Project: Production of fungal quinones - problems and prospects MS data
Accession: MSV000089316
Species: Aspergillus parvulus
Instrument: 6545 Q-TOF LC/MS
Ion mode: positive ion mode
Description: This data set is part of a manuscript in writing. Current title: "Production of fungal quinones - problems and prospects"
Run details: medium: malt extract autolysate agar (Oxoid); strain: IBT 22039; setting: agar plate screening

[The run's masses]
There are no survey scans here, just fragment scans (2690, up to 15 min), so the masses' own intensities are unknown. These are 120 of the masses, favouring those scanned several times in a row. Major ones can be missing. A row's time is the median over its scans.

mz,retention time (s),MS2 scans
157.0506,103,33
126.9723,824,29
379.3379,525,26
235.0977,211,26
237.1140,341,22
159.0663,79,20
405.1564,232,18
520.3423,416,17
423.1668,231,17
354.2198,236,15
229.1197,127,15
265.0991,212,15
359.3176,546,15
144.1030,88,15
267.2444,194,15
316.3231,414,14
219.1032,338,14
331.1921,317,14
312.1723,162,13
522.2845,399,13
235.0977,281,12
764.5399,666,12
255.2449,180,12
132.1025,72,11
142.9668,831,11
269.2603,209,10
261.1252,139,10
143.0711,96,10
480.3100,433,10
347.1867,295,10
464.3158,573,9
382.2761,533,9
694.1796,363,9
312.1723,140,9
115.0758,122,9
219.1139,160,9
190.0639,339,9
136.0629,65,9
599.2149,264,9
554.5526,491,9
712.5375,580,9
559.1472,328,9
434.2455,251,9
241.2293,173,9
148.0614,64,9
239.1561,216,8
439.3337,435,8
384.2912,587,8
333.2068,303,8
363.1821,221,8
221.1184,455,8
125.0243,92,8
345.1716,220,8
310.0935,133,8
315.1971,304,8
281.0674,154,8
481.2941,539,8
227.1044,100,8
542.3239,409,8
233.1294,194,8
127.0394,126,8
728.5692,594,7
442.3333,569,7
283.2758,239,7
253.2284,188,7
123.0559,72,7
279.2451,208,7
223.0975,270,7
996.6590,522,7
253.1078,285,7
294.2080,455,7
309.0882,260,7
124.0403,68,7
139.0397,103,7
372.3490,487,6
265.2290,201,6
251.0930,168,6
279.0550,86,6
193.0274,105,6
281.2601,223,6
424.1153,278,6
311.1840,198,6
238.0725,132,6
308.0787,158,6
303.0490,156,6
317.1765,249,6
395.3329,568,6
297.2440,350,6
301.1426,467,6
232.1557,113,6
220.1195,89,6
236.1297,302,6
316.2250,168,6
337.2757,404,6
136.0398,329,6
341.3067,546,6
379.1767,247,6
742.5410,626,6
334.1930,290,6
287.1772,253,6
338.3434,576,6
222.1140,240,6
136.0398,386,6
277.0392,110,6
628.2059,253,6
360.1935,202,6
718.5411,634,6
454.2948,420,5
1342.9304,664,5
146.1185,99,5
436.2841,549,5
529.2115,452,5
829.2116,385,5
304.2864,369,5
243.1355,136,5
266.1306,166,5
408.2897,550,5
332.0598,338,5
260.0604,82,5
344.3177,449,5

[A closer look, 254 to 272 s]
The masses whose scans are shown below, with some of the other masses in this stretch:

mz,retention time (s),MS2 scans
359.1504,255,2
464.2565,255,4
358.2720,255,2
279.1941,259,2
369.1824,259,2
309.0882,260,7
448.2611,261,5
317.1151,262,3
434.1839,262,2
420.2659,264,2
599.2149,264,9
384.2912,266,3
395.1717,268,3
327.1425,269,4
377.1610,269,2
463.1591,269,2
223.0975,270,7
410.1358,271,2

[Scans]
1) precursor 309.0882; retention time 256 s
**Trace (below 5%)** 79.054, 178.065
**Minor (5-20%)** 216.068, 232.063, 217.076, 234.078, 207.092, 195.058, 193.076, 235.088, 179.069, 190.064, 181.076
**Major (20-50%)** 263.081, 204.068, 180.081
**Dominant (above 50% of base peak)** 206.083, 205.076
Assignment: Ion C17H13N2O4+, likely [M+H]+ of C17H12N2O4; structure open. Estimated probability 0.98.
Ranked candidates for C17H12N2O4 [M+H]+:
  Flazin, O=C(O)c1cc2c([nH]c3ccccc32)c(-c2ccc(CO)o2)n1, p=0.47
  O=C1c2ccncc2-c2[nH]c(=O)c3cc(CO)c(CO)cc3c21, p=0.08
  O=C1c2ncccc2-c2[nH]c(=O)c3cc(CO)c(CO)cc3c21, p=0.07
  O=C1c2cnccc2-c2[nH]c(=O)c3cc(CO)c(CO)cc3c21, p=0.06
  Cc1c(C(=O)O)cc2n(c1=O)C(O)c1cc3ccccc3nc1-2 (in silico), p=0.03
  other, p=0.29
Peak assignments:
  79.054 C6H7+
  178.065 C13H8N+
  180.081 C13H10N+
  181.076 C12H9N2+
  190.064 C14H8N+
  204.068 C14H8N2+•
  205.076 C14H9N2+
  206.083 C14H10N2+•
  207.092 C14H11N2+
  216.068 C15H8N2+•
  217.076 C15H9N2+ loss of C2H4O4
  232.063 C15H8N2O+•
  234.078 C15H10N2O+•
  263.081 C16H11N2O2+ loss of CH2O2

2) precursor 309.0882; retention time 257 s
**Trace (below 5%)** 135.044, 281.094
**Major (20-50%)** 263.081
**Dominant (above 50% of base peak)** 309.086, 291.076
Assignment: [M+H]+ of C17H12N2O4; best candidate, uncertain: Flazin, O=C(O)c1cc2c([nH]c3ccccc32)c(-c2ccc(CO)o2)n1. Estimated probability 0.69.
Ranked candidates for C17H12N2O4 [M+H]+:
  Flazin, O=C(O)c1cc2c([nH]c3ccccc32)c(-c2ccc(CO)o2)n1, p=0.69
  Chaetominedione, O=c1[nH]c(=O)c(-c2ccc(CO)o2)c2[nH]c3ccccc3cc1-2, p=0.06
  O=C(O)c1ccc2c(=O)n3c(c(O)c2n1)-c1ccccc1CC3, p=0.03
  O=C1c2ncccc2-c2[nH]c(=O)c3cc(CO)c(CO)cc3c21, p=0.03
  other, p=0.19
Peak assignments:
  135.044 C8H7O2+
  263.081 C16H11N2O2+ loss of CH2O2
  291.076 C17H11N2O3+ loss of H2O
  309.086 C17H13N2O4+ precursor

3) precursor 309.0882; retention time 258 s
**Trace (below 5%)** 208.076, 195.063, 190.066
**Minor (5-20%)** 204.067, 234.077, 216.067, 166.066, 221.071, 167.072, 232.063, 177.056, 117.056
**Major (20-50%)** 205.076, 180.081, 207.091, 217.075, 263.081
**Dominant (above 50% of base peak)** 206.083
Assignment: Ion C17H13N2O4+, likely [M+H]+ of C17H12N2O4; structure open. Estimated probability 0.98.
Ranked candidates for C17H12N2O4 [M+H]+:
  Flazin, O=C(O)c1cc2c([nH]c3ccccc32)c(-c2ccc(CO)o2)n1, p=0.47
  O=C1c2ccncc2-c2[nH]c(=O)c3cc(CO)c(CO)cc3c21, p=0.08
  O=C1c2ncccc2-c2[nH]c(=O)c3cc(CO)c(CO)cc3c21, p=0.07
  O=C1c2cnccc2-c2[nH]c(=O)c3cc(CO)c(CO)cc3c21, p=0.06
  Cc1c(C(=O)O)cc2n(c1=O)C(O)c1cc3ccccc3nc1-2 (in silico), p=0.03
  other, p=0.29
Peak assignments:
  180.081 C13H10N+
  204.067 C14H8N2+•
  205.076 C14H9N2+
  206.083 C14H10N2+•
  207.091 C14H11N2+
  217.075 C15H9N2+ loss of C2H4O4
  221.071 C14H9N2O+ loss of C3H4O3
  234.077 C15H10N2O+•
  263.081 C16H11N2O2+ loss of CH2O2

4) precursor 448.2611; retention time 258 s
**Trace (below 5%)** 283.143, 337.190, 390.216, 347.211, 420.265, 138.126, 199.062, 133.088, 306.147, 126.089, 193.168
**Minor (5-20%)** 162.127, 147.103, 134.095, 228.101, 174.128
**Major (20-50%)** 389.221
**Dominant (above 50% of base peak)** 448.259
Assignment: Ion C27H34N3O3+, likely [M+H]+ of C27H33N3O3; structure open. Estimated probability 0.94.
Peak assignments:
  134.095 C9H12N+
  138.126 C9H16N+
  147.103 C10H13N+•
  162.127 C11H16N+
  193.168 C12H21N2+
  228.101 C14H14NO2+
  283.143 C17H19N2O2+
  306.147 C20H20NO2+
  337.190 C21H25N2O2+
  347.211 C23H27N2O+
  389.221 C25H29N2O2+ loss of C2H5NO
  390.216 C24H28N3O2+ loss of C3H6O
  448.259 C27H34N3O3+ precursor

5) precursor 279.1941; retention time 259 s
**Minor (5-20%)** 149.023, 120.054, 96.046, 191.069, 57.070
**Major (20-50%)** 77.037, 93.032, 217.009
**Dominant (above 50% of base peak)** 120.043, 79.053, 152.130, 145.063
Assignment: Low-mass fragments fit 79.053 C6H7+, 77.037 C6H5+, 57.070 C4H9+. Formula: undetermined. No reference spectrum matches.

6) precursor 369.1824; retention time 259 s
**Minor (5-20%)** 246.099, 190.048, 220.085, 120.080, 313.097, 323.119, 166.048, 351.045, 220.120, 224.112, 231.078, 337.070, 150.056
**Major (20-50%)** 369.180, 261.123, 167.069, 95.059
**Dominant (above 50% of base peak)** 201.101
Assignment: Ion C21H25N2O4+, likely [M+H]+ of C21H24N2O4; structure open. Estimated probability 0.86.
Ranked candidates for C21H24N2O4 [M+H]+:
  Mitraphylline, COC(=O)C1=COC(C)C2CN3CCC4(C(=O)Nc5ccccc54)C3CC12, p=0.22
  other, p=0.78
Peak assignments:
  95.059 C5H7N2+
  120.080 C8H10N+
  166.048 C8H8NO3+
  167.069 C9H11O3+
  190.048 C10H8NO3+
  201.101 C12H13N2O+
  220.120 C12H16N2O2+•
  246.099 C13H14N2O3+•
  261.123 C14H17N2O3+
  369.180 C21H25N2O4+ precursor

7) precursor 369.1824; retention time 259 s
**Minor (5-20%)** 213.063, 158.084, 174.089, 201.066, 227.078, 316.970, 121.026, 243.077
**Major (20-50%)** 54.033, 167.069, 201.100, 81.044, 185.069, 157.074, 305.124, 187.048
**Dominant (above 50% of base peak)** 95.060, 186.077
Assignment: Ion formula probably C21H25N2O4+. Estimated probability 0.59.
Ranked candidates for C21H24N2O4 [M+H]+:
  COc1ccc2[nH]c3c(c2c1)CCNC3c1cc(OC)c(OC)c(OC)c1, p=0.20
  other, p=0.80
Peak assignments:
  54.033 C3H4N+
  81.044 C4H5N2+
  95.060 C5H7N2+
  157.074 C10H9N2+
  167.069 C9H11O3+
  174.089 C11H12NO+
  185.069 C11H9N2O+
  186.077 C11H10N2O+•
  187.048 C10H7N2O2+
  201.100 C12H13N2O+
  213.063 C12H9N2O2+

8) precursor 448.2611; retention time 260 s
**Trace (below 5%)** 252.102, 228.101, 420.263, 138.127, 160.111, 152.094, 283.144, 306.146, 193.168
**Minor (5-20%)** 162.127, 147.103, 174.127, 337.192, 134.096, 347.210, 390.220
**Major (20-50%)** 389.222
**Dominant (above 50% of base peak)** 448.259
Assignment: Ion C27H34N3O3+, likely [M+H]+ of C27H33N3O3; structure open. Estimated probability 0.96.
Peak assignments:
  134.096 C9H12N+
  138.127 C9H16N+
  147.103 C10H13N+•
  152.094 C8H12N2O+•
  160.111 C11H14N+
  162.127 C11H16N+
  174.127 C12H16N+
  193.168 C12H21N2+
  228.101 C14H14NO2+
  306.146 C20H20NO2+
  337.192 C26H25+
  347.210 C23H27N2O+
  389.222 C25H29N2O2+ loss of C2H5NO
  420.263 C26H34N3O2+ loss of CO
  448.259 C27H34N3O3+ precursor

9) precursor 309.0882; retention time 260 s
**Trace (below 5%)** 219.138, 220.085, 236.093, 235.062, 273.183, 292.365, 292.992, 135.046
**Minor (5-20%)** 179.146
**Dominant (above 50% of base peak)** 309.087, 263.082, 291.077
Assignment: The ion is C17H13N2O4+. A better scan would help confirm this.

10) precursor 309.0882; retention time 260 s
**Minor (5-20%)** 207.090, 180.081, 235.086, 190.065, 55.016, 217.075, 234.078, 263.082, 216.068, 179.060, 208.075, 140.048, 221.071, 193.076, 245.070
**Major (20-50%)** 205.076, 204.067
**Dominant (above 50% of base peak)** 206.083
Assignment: Ion C17H13N2O4+, likely [M+H]+ of C17H12N2O4; structure open. Estimated probability 0.97.
Ranked candidates for C17H12N2O4 [M+H]+:
  Flazin, O=C(O)c1cc2c([nH]c3ccccc32)c(-c2ccc(CO)o2)n1, p=0.47
  O=C1c2ccncc2-c2[nH]c(=O)c3cc(CO)c(CO)cc3c21, p=0.08
  O=C1c2ncccc2-c2[nH]c(=O)c3cc(CO)c(CO)cc3c21, p=0.07
  O=C1c2cnccc2-c2[nH]c(=O)c3cc(CO)c(CO)cc3c21, p=0.06
  Cc1c(C(=O)O)cc2n(c1=O)C(O)c1cc3ccccc3nc1-2 (in silico), p=0.03
  other, p=0.29
Peak assignments:
  140.048 C10H6N+
  179.060 C12H7N2+
  180.081 C13H10N+
  204.067 C14H8N2+•
  205.076 C14H9N2+
  206.083 C14H10N2+•
  207.090 C14H11N2+
  208.075 C14H10NO+
  217.075 C15H9N2+ loss of C2H4O4
  234.078 C15H10N2O+•
  235.086 C15H11N2O+ loss of C2H2O3
  245.070 C16H9N2O+ loss of CH2O2 + H2O

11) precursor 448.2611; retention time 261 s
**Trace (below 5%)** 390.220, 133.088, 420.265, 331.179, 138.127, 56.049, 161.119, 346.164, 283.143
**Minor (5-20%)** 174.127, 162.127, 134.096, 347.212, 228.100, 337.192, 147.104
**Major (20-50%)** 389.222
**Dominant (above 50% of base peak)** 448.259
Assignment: Ion C27H34N3O3+, likely [M+H]+ of C27H33N3O3; structure open. Estimated probability 0.95.
Peak assignments:
  56.049 C3H6N+
  134.096 C9H12N+
  138.127 C9H16N+
  147.104 C10H13N+•
  161.119 C11H15N+•
  162.127 C11H16N+
  174.127 C12H16N+
  228.100 C14H14NO2+
  283.143 C17H19N2O2+
  331.179 C22H23N2O+
  337.192 C26H25+
  389.222 C25H29N2O2+ loss of C2H5NO
  448.259 C27H34N3O3+ precursor

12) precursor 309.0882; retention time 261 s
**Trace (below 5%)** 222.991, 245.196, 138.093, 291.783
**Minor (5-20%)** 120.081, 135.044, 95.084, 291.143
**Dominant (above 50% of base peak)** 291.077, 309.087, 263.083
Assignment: Ion formula probably C17H13N2O4+. A better scan would help confirm this.

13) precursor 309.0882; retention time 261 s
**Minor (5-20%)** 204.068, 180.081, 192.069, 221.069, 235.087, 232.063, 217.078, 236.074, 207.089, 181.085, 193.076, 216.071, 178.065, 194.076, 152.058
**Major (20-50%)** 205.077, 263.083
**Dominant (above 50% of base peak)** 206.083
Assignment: Ion C17H13N2O4+, likely [M+H]+ of C17H12N2O4; structure open. A better scan would help confirm this. Estimated probability 0.88.
Ranked candidates for C17H12N2O4 [M+H]+:
  Flazin, O=C(O)c1cc2c([nH]c3ccccc32)c(-c2ccc(CO)o2)n1, p=0.38
  Chaetominedione, O=c1[nH]c(=O)c(-c2ccc(CO)o2)c2[nH]c3ccccc3cc1-2, p=0.07
  O=C(O)CN1C(=O)c2ccccc2N2C(=O)c3ccccc3C12, p=0.03
  other, p=0.52
Peak assignments:
  178.065 C13H8N+
  204.068 C14H8N2+•
  206.083 C14H10N2+•
  221.069 C14H9N2O+ loss of C3H4O3
  232.063 C15H8N2O+•

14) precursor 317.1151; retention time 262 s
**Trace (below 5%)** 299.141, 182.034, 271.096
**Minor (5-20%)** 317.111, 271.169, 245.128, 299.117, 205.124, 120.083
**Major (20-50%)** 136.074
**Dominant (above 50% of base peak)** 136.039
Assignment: Ion formula probably C16H17N2O5+. Estimated probability 0.61.
Ranked candidates for C16H16N2O5 [M+H]+:
  o-Nitrobenzyl-O-tyrosine, NC(Cc1ccc(OCc2ccccc2[N+](=O)[O-])cc1)C(=O)O, p=0.34
  other, p=0.66
Peak assignments:
  136.039 C7H6NO2+
  136.074 C8H10NO+
  245.128 C14H17N2O2+ loss of C2O3
  317.111 C16H17N2O5+ precursor

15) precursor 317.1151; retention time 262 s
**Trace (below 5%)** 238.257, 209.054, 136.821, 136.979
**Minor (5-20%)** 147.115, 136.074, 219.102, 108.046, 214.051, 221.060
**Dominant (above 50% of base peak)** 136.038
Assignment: Ion formula probably C16H17N2O5+. Estimated probability 0.70.
Peak assignments:
  136.038 C7H6NO2+
  136.074 C8H10NO+
  219.102 C13H15O3+ loss of C3H2N2O2

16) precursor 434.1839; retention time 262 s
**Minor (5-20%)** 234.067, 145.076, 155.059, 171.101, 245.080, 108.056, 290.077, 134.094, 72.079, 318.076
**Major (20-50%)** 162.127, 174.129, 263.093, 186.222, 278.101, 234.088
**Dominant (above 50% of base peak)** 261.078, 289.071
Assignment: Ion formula probably C22H28NO8+.

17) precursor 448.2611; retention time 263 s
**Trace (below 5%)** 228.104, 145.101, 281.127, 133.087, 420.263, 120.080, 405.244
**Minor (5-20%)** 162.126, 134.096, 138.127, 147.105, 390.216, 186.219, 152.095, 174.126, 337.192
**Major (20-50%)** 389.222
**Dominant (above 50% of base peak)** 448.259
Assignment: Ion C27H34N3O3+, likely [M+H]+ of C27H33N3O3; structure open. A better scan would help confirm this. Estimated probability 0.86.
Peak assignments:
  120.080 C8H10N+
  134.096 C9H12N+
  138.127 C9H16N+
  145.101 C11H13+
  162.126 C11H16N+
  174.126 C12H16N+
  281.127 C17H17N2O2+
  337.192 C26H25+
  389.222 C25H29N2O2+ loss of C2H5NO
  390.216 C24H28N3O2+ loss of C3H6O
  420.263 C26H34N3O2+ loss of CO
  448.259 C27H34N3O3+ precursor

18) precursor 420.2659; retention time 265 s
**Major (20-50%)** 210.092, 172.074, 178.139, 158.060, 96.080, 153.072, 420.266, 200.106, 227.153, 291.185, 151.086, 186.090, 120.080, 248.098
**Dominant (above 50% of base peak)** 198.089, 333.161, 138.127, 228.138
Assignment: Low-mass fragments fit 138.127 C9H16N+, 120.080 C8H10N+, 96.080 C6H10N+. Formula: undetermined. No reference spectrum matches.

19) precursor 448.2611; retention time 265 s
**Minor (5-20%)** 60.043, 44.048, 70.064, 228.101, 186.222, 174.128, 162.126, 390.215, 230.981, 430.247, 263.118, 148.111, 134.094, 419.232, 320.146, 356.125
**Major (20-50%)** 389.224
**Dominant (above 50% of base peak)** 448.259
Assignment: Ion C27H34N3O3+, likely [M+H]+ of C27H33N3O3; structure open. A better scan would help confirm this. Estimated probability 0.86.
Peak assignments:
  44.048 C2H6N+
  60.043 C2H6NO+
  70.064 C4H8N+
  148.111 C10H14N+
  162.126 C11H16N+
  228.101 C14H14NO2+
  390.215 C24H28N3O2+ loss of C3H6O
  419.232 C26H31N2O3+ loss of CH3N
  430.247 C27H32N3O2+ loss of H2O
  448.259 C27H34N3O3+ precursor

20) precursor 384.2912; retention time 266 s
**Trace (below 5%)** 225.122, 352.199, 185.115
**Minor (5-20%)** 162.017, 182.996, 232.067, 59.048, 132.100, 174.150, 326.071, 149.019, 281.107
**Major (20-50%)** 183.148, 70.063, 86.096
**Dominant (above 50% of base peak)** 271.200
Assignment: Low-mass fragments fit 86.096 C5H12N+, 59.048 C3H7O+. Formula: undetermined. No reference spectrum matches.

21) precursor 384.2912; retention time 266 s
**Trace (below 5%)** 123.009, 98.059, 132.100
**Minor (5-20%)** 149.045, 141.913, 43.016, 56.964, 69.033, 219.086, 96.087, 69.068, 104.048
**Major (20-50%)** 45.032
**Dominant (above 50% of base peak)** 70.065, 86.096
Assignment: Low-mass fragments fit 104.048 C7H6N+, 86.096 C5H12N+, 70.065 C4H8N+. Formula: undetermined. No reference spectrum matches.

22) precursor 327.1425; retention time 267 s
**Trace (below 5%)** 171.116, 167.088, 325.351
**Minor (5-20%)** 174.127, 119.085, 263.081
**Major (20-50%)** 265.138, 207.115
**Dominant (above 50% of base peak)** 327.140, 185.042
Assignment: Low-mass fragments fit 174.127 C12H16N+, 171.116 C13H15+, 119.085 C9H11+. Formula: undetermined. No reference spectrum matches.

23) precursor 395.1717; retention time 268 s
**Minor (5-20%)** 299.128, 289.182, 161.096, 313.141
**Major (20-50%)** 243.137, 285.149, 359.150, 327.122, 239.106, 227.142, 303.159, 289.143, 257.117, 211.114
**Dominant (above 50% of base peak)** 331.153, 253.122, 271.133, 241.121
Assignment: Mass differences fit CH2O2 + H2O to 331.153. Formula: undetermined. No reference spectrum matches.

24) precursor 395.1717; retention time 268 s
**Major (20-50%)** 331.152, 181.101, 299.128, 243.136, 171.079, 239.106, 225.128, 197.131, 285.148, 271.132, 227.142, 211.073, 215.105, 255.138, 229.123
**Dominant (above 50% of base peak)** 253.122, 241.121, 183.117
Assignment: Ion C20H27O8+, likely [M+H]+ of C20H26O8; structure open. Estimated probability 0.94.
Ranked candidates for C20H26O8 [M+H]+:
  C=C1CC2OC(=O)C(C)C2C(CC(=O)O)(C(=O)OC)C1CCC(C)=CC(=O)O, p=0.21
  Penicichrysogene A, C=C1CC2OC(=O)C(C)C2C(CC(=O)O)(C(=O)O)C1CCC(C)=CC(=O)OC, p=0.04
  other, p=0.75
Peak assignments:
  171.079 C12H11O+
  181.101 C14H13+
  197.131 C15H17+
  211.073 C14H11O2+
  215.105 C14H15O2+
  227.142 C16H19O+
  241.121 C16H17O2+
  243.136 C16H19O2+
  253.122 C17H17O2+
  255.138 C17H19O2+
  271.132 C17H19O3+
  285.148 C18H21O3+
  331.152 C19H23O5+ loss of CH2O2 + H2O

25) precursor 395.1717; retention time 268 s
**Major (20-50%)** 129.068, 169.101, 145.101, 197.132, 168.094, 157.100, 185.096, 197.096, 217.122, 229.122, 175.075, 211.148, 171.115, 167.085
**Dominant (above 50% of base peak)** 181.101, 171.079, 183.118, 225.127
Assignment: Ion C20H27O8+, likely [M+H]+ of C20H26O8; structure open. Estimated probability 0.81.
Peak assignments:
  145.101 C11H13+
  157.100 C12H13+
  167.085 C13H11+
  169.101 C13H13+
  171.079 C12H11O+
  171.115 C13H15+
  175.075 C11H11O2+
  185.096 C13H13O+
  197.132 C15H17+
  217.122 C14H17O2+
  225.127 C16H17O+
  229.122 C15H17O2+

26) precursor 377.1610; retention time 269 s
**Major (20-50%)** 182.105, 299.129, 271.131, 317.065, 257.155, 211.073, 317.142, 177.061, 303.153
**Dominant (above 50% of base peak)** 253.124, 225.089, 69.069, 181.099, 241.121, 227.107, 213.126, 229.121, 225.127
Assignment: Ion C20H25O7+, likely [M+H]+ of C20H24O7; structure open. Estimated probability 0.95.
Ranked candidates for C20H24O7 [M+H]+:
  C=CC1(C)CCC2C3(OC4OC(=O)C(C=C3CC(=O)OC)C42C)C1C(=O)O, p=0.07
  C=C1CC23CC1(O)CCC2C12OC(=O)C(C)(C(=O)CC1O)C2C3C(=O)OC, p=0.04
  other, p=0.89
Peak assignments:
  69.069 C5H9+
  181.099 C14H13+
  211.073 C14H11O2+
  213.126 C15H17O+
  225.089 C15H13O2+
  225.127 C16H17O+
  227.107 C15H15O2+
  229.121 C15H17O2+
  241.121 C16H17O2+
  271.131 C17H19O3+

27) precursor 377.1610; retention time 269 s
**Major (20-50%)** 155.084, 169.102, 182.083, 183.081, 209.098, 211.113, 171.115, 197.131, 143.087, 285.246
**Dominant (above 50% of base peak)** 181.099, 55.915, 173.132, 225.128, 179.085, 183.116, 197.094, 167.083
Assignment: The ion is C20H25O7+. A better scan would help confirm this.

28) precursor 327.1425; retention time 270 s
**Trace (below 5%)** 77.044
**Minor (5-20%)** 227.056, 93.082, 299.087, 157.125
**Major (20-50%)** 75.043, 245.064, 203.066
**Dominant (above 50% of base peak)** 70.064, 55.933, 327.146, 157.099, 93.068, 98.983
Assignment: Low-mass fragments fit 75.043 C3H7O2+, 70.064 C4H8N+. Formula: undetermined. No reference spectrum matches.

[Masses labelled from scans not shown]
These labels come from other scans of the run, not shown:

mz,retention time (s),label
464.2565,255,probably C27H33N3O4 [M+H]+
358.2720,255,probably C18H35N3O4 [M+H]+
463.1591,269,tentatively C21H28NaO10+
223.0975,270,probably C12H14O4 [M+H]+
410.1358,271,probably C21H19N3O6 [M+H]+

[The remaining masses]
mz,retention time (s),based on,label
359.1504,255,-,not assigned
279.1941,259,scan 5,not assigned
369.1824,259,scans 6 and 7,probably C21H24N2O4 [M+H]+
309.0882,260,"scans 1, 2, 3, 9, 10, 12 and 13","tentatively Flazin, C17H12N2O4 [M+H]+"
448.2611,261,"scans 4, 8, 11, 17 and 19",probably C27H33N3O3 [M+H]+
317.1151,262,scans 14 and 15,tentatively C16H17N2O5+
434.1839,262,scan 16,tentatively C22H28NO8+
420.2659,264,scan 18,not assigned
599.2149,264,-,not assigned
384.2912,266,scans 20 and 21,not assigned
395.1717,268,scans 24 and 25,probably C20H26O8 [M+H]+
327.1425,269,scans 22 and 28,not assigned
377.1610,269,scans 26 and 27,probably C20H24O7 [M+H]+